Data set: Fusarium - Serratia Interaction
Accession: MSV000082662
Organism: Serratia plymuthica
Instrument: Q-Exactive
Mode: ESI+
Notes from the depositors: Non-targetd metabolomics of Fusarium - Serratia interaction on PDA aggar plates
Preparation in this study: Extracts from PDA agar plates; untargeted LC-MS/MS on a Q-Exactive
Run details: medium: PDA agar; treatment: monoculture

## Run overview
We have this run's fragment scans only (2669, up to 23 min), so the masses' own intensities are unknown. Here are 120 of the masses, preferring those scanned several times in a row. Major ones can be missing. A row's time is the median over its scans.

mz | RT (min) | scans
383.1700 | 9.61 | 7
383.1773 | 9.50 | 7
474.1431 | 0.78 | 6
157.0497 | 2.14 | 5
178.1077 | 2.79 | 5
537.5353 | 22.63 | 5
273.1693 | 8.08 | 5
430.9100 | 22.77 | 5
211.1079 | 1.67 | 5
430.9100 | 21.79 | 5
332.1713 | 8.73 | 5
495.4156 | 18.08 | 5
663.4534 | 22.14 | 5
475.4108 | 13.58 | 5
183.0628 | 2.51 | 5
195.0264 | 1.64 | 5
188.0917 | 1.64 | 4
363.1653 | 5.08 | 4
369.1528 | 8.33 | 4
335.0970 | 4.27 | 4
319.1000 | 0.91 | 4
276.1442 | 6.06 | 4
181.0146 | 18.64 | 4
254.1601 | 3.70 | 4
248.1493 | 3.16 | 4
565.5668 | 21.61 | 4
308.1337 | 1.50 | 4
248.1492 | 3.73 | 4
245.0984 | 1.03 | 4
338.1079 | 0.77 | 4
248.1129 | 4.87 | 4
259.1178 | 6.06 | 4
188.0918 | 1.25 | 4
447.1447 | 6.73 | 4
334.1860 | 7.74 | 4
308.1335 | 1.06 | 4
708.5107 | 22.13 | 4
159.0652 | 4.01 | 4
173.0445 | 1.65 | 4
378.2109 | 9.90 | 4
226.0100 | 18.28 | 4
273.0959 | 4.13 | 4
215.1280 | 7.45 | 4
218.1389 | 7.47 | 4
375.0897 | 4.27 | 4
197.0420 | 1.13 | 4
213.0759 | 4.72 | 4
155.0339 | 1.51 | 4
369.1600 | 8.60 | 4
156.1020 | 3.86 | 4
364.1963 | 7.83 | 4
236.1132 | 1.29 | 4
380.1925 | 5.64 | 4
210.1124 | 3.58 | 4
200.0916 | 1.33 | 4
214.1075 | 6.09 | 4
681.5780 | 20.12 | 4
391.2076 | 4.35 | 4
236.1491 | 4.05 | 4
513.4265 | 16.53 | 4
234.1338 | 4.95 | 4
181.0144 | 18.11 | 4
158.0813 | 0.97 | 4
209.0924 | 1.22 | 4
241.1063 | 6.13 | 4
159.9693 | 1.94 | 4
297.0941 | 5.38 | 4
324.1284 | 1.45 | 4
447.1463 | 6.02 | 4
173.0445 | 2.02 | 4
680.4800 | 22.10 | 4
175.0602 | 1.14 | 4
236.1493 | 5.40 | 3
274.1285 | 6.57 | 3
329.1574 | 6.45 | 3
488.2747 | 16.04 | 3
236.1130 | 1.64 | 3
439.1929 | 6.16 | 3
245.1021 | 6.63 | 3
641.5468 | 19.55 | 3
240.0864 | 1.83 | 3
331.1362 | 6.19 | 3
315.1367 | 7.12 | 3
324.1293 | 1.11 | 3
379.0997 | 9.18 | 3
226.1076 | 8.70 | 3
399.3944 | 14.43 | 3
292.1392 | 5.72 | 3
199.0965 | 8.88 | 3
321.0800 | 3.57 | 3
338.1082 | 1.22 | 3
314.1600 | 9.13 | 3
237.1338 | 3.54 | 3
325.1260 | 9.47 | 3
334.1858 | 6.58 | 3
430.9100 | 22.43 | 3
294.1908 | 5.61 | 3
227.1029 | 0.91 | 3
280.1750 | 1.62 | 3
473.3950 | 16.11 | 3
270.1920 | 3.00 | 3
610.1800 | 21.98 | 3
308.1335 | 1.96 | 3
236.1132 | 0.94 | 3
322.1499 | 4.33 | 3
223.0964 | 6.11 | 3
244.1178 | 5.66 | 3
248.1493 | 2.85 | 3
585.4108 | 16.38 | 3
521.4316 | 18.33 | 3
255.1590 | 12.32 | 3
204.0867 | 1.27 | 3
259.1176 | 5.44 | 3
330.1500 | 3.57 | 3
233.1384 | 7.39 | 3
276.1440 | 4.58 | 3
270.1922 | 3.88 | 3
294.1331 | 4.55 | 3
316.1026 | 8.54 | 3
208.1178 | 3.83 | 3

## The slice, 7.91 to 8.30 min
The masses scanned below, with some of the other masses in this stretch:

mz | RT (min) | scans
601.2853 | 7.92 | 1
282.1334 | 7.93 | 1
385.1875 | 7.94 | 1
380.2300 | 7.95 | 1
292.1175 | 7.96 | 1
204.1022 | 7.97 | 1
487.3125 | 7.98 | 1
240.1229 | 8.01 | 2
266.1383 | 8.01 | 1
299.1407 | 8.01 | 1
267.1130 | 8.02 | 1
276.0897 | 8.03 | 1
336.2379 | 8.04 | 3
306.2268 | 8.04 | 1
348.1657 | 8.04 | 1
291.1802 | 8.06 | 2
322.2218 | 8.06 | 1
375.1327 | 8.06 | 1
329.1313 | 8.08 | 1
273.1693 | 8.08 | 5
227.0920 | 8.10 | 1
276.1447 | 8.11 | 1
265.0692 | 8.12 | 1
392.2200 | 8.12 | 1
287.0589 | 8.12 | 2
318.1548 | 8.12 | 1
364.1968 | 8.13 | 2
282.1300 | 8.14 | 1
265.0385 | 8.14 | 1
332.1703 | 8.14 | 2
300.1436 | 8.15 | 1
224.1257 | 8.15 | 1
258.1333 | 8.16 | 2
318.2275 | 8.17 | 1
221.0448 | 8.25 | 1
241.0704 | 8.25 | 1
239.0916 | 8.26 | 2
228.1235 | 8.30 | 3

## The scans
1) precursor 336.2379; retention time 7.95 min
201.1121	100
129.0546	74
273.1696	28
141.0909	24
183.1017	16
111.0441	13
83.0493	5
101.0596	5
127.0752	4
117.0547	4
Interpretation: Tentative composition C16H34NO6+. Confidence 0.61.
Peak assignments:
  273.1696: C14H25O5+
  183.1017: C10H15O3+
  141.0909: C8H13O2+
  129.0546: C6H9O3+
  127.0752: C7H11O2+
  117.0547: C5H9O3+
  111.0441: C6H7O2+
  101.0596: C5H9O2+
  83.0493: C5H7O+

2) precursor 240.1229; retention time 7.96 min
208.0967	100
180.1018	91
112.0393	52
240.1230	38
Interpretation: Tentative composition C12H18NO4+. Confidence 0.88.
Peak assignments:
  240.1230: precursor
  208.0967: C11H14NO3+ (loss of CH4O)
  180.1018: C10H14NO2+ (loss of C2H4O2)
  112.0393: C5H6NO2+

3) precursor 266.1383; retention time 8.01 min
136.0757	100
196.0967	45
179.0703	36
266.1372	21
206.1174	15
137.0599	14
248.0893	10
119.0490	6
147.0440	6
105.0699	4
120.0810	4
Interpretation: Level 3: related to the [M+H]+ ion of 3-hydroxypentanoyl tyrosine, CCC(O)CC(=O)NC(Cc1ccc(O)cc1)C(=O)O, with -O (-15.9949 Da). Likely C14H19NO4, observed as [M+H]+. Reads as one oxygen fewer (a deoxy form). Treat the relationship as a lead only.
Peak assignments:
  266.1372: precursor
  206.1174: C12H16NO2+ (loss of C2H4O2)
  196.0967: C10H14NO3+ (loss of C4H6O)
  179.0703: C10H11O3+ (loss of C4H9NO)
  147.0440: C9H7O2+
  137.0599: C8H9O2+
  136.0757: C8H10NO+
  120.0810: C8H10N+
  119.0490: C8H7O+

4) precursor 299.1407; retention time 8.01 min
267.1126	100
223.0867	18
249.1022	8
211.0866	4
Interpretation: Likely formula C17H18N2O3 ([M+H]+, ion C17H19N2O3+). Confidence 0.99. Class: Harmala alkaloids.
Peak assignments:
  267.1126: C16H15N2O2+ (loss of CH4O)
  249.1022: C16H13N2O+
  223.0867: C14H11N2O+ (loss of C3H8O2)
  211.0866: C13H11N2O+ (loss of C4H8O2)

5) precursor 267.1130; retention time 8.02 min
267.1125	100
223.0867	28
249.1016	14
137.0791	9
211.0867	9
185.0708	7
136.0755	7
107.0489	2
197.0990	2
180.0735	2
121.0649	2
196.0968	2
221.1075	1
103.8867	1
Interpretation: Likely formula C16H14N2O2 ([M+H]+, ion C16H15N2O2+). Confidence 0.92.
Candidates for C16H14N2O2 [M+H]+, with the chance of each:
  0.11 O=CCCCC(=O)c1nccc2c1[nH]c1ccccc12 (in silico)
  0.05 CC(=O)CCC(=O)c1nccc2c1[nH]c1ccccc12 (in silico)
  0.84 none of these
Peak assignments:
  267.1125: precursor
  249.1016: C16H13N2O+ (loss of H2O)
  223.0867: C14H11N2O+ (loss of C2H4O)
  221.1075: C15H13N2+ (loss of CH2O2)
  211.0867: C13H11N2O+ (loss of C3H4O)
  185.0708: C11H9N2O+ (loss of C5H6O)
  136.0755: C8H10NO+
  121.0649: C8H9O+
  107.0489: C7H7O+

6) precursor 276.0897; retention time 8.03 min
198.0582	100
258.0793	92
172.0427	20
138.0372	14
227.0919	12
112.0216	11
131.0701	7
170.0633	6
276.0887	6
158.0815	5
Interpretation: Likely formula C11H17NO5S ([M+H]+, ion C11H18NO5S+). Confidence 0.95. Class: Carboxylic acids and derivatives.
Peak assignments:
  276.0887: precursor
  258.0793: C11H16NO4S+ (loss of H2O)
  227.0919: C11H15O5+ (loss of H3NS)
  198.0582: C9H12NO2S+ (loss of C2H6O3)
  172.0427: C7H10NO2S+
  170.0633: C8H12NOS+
  158.0815: C7H12NO3+
  138.0372: C7H8NS+
  131.0701: C6H11O3+
  112.0216: C5H6NS+

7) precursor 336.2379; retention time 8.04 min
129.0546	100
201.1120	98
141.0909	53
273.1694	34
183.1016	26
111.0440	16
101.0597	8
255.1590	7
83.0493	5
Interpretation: Tentative composition C16H34NO6+. Confidence 0.61.
Peak assignments:
  273.1694: C14H25O5+
  255.1590: C14H23O4+
  183.1016: C10H15O3+
  141.0909: C8H13O2+
  129.0546: C6H9O3+
  111.0440: C6H7O2+
  101.0597: C5H9O2+
  83.0493: C5H7O+

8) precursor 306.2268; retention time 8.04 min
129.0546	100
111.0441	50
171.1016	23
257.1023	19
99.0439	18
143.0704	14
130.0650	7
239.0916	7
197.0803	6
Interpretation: Ranked ion formulas (unconfirmed): C15H32NO5+, score 0.41.

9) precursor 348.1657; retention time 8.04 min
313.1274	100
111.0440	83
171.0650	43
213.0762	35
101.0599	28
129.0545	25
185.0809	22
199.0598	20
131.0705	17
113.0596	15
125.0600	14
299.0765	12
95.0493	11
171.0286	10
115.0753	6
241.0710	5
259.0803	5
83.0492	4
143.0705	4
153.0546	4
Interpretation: Likely formula C15H22O8 ([M+NH4]+, ion C15H26NO8+). Confidence 0.84.
Peak assignments:
  313.1274: C15H21O7+ (loss of H2O + NH3)
  259.0803: C11H15O7+ (loss of C4H11NO)
  213.0762: C10H13O5+
  199.0598: C9H11O5+
  185.0809: C9H13O4+
  171.0650: C8H11O4+
  171.0286: C7H7O5+
  153.0546: C8H9O3+
  143.0705: C7H11O3+
  131.0705: C6H11O3+
  129.0545: C6H9O3+
  125.0600: C7H9O2+
  115.0753: C6H11O2+
  113.0596: C6H9O2+
  111.0440: C6H7O2+
  101.0599: C5H9O2+
  95.0493: C6H7O+
  83.0492: C5H7O+

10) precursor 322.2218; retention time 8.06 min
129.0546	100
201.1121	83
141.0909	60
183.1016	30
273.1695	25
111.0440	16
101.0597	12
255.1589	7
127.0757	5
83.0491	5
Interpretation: Fragments with one fitting formula: 111.0440 C6H7O2+, 101.0597 C5H9O2+. Ranked ion formulas (unconfirmed): C15H32NO6+, score 0.33.

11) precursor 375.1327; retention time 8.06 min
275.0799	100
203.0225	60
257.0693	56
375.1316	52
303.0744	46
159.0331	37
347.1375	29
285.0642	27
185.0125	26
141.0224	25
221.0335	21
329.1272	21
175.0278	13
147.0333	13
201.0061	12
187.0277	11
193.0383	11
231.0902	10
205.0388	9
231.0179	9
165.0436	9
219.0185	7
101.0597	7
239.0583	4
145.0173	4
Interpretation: Neutral losses: CO to 347.1375, CH2O2 to 329.1272. Fragments with one fitting formula: 101.0597 C5H9O2+. Ranked ion formulas (unconfirmed): C14H23N4O6S+, score 0.15.

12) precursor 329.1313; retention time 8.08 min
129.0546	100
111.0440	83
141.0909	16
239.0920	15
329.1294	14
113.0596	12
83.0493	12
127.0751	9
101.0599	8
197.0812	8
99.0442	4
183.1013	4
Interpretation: Fragments with one fitting formula: 101.0599 C5H9O2+, 83.0493 C5H7O+. Ranked ion formulas (unconfirmed): C12H22N2NaO7+, score 0.17.

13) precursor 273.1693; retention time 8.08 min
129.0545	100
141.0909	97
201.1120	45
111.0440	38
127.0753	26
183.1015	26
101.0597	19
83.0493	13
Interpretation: The ion is C14H25O5+. This ion alone may not settle the call. Confidence 0.96.
Peak assignments:
  201.1120: C10H17O4+ (loss of C4H8O)
  183.1015: C10H15O3+ (loss of C4H10O2)
  141.0909: C8H13O2+
  129.0545: C6H9O3+
  127.0753: C7H11O2+
  111.0440: C6H7O2+
  101.0597: C5H9O2+
  83.0493: C5H7O+

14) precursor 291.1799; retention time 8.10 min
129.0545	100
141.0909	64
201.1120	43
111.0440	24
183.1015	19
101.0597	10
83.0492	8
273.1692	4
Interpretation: Likely formula C14H26O6 ([M+H]+, ion C14H27O6+). Confidence 0.99. Class: Fatty Acyls.
Peak assignments:
  273.1692: C14H25O5+ (loss of H2O)
  201.1120: C10H17O4+ (loss of C4H10O2)
  141.0909: C8H13O2+
  129.0545: C6H9O3+
  111.0440: C6H7O2+
  101.0597: C5H9O2+
  83.0492: C5H7O+

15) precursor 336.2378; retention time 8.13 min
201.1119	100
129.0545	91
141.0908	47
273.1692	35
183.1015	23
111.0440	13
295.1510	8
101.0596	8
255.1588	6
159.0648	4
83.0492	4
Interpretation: Tentative composition C16H34NO6+. Confidence 0.61.
Peak assignments:
  273.1692: C14H25O5+
  255.1588: C14H23O4+
  183.1015: C10H15O3+
  159.0648: C7H11O4+
  141.0908: C8H13O2+
  129.0545: C6H9O3+
  111.0440: C6H7O2+
  101.0596: C5H9O2+
  83.0492: C5H7O+

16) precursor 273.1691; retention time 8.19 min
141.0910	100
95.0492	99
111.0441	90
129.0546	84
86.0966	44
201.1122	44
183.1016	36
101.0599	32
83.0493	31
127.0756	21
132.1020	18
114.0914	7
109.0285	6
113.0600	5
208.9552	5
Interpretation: Comes out with scan 14, and the two masses fit one molecule, C14H26O6, as [M+H]+ there and [M+H-H2O]+ here. Without that clue: Fragments with one fitting formula: 141.0910 C8H13O2+, 129.0546 C6H9O3+, 127.0756 C7H11O2+, 114.0914 C6H12NO+, 113.0600 C6H9O2+, 111.0441 C6H7O2+, 101.0599 C5H9O2+, 95.0492 C6H7O+, 86.0966 C5H12N+, 83.0493 C5H7O+. Possible markers: 86.0966 (leucine or isoleucine immonium).

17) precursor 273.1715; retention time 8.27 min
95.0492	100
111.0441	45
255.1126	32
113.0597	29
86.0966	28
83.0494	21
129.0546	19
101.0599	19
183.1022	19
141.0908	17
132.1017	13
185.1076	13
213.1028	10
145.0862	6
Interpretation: Appears at about the same time as scan 14, and the two masses fit one molecule, C14H26O6, as [M+H]+ there and [M+H-H2O]+ here. From this scan alone: Fragments with one fitting formula: 145.0862 C7H13O3+, 129.0546 C6H9O3+, 113.0597 C6H9O2+, 111.0441 C6H7O2+, 101.0599 C5H9O2+, 95.0492 C6H7O+, 86.0966 C5H12N+, 83.0494 C5H7O+. Possible markers: 86.0966 (leucine or isoleucine immonium).

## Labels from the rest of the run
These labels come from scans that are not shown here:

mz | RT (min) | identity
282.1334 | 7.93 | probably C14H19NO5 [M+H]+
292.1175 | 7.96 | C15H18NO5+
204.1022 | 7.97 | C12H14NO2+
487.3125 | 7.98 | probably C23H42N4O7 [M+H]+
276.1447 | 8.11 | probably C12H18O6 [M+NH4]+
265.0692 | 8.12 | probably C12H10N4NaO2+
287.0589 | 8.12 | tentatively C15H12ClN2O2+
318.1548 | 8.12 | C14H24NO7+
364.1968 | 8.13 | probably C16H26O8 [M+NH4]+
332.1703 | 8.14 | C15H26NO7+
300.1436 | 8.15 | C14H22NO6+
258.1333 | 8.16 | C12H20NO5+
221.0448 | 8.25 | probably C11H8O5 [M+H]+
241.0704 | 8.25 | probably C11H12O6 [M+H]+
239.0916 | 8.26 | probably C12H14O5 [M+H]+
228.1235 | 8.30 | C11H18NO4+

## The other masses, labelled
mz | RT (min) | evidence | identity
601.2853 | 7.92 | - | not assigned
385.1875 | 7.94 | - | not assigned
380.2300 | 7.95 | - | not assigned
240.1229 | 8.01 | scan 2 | tentatively C12H18NO4+
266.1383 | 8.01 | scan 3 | probably C14H19NO4 [M+H]+
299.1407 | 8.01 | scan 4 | probably C17H18N2O3 [M+H]+
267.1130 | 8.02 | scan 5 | probably C16H14N2O2 [M+H]+
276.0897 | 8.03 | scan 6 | probably C11H17NO5S [M+H]+
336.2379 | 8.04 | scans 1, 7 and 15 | tentatively C16H34NO6+
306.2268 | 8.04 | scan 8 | not assigned
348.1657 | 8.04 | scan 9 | probably C15H22O8 [M+NH4]+
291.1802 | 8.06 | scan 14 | probably C14H26O6 [M+H]+
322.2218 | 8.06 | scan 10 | not assigned
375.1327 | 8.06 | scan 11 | not assigned
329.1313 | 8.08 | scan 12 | not assigned
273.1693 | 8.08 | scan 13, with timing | probably [M+H-H2O]+ of the molecule that gives 291.1802 (C14H26O6)
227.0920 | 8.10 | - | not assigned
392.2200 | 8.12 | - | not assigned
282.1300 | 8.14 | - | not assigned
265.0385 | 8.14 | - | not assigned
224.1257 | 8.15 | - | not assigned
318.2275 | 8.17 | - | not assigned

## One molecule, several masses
- At 8.06 min, 2 masses probably come from one molecule, C14H26O6: 291.1802 [M+H]+ and 273.1693 [M+H-H2O]+.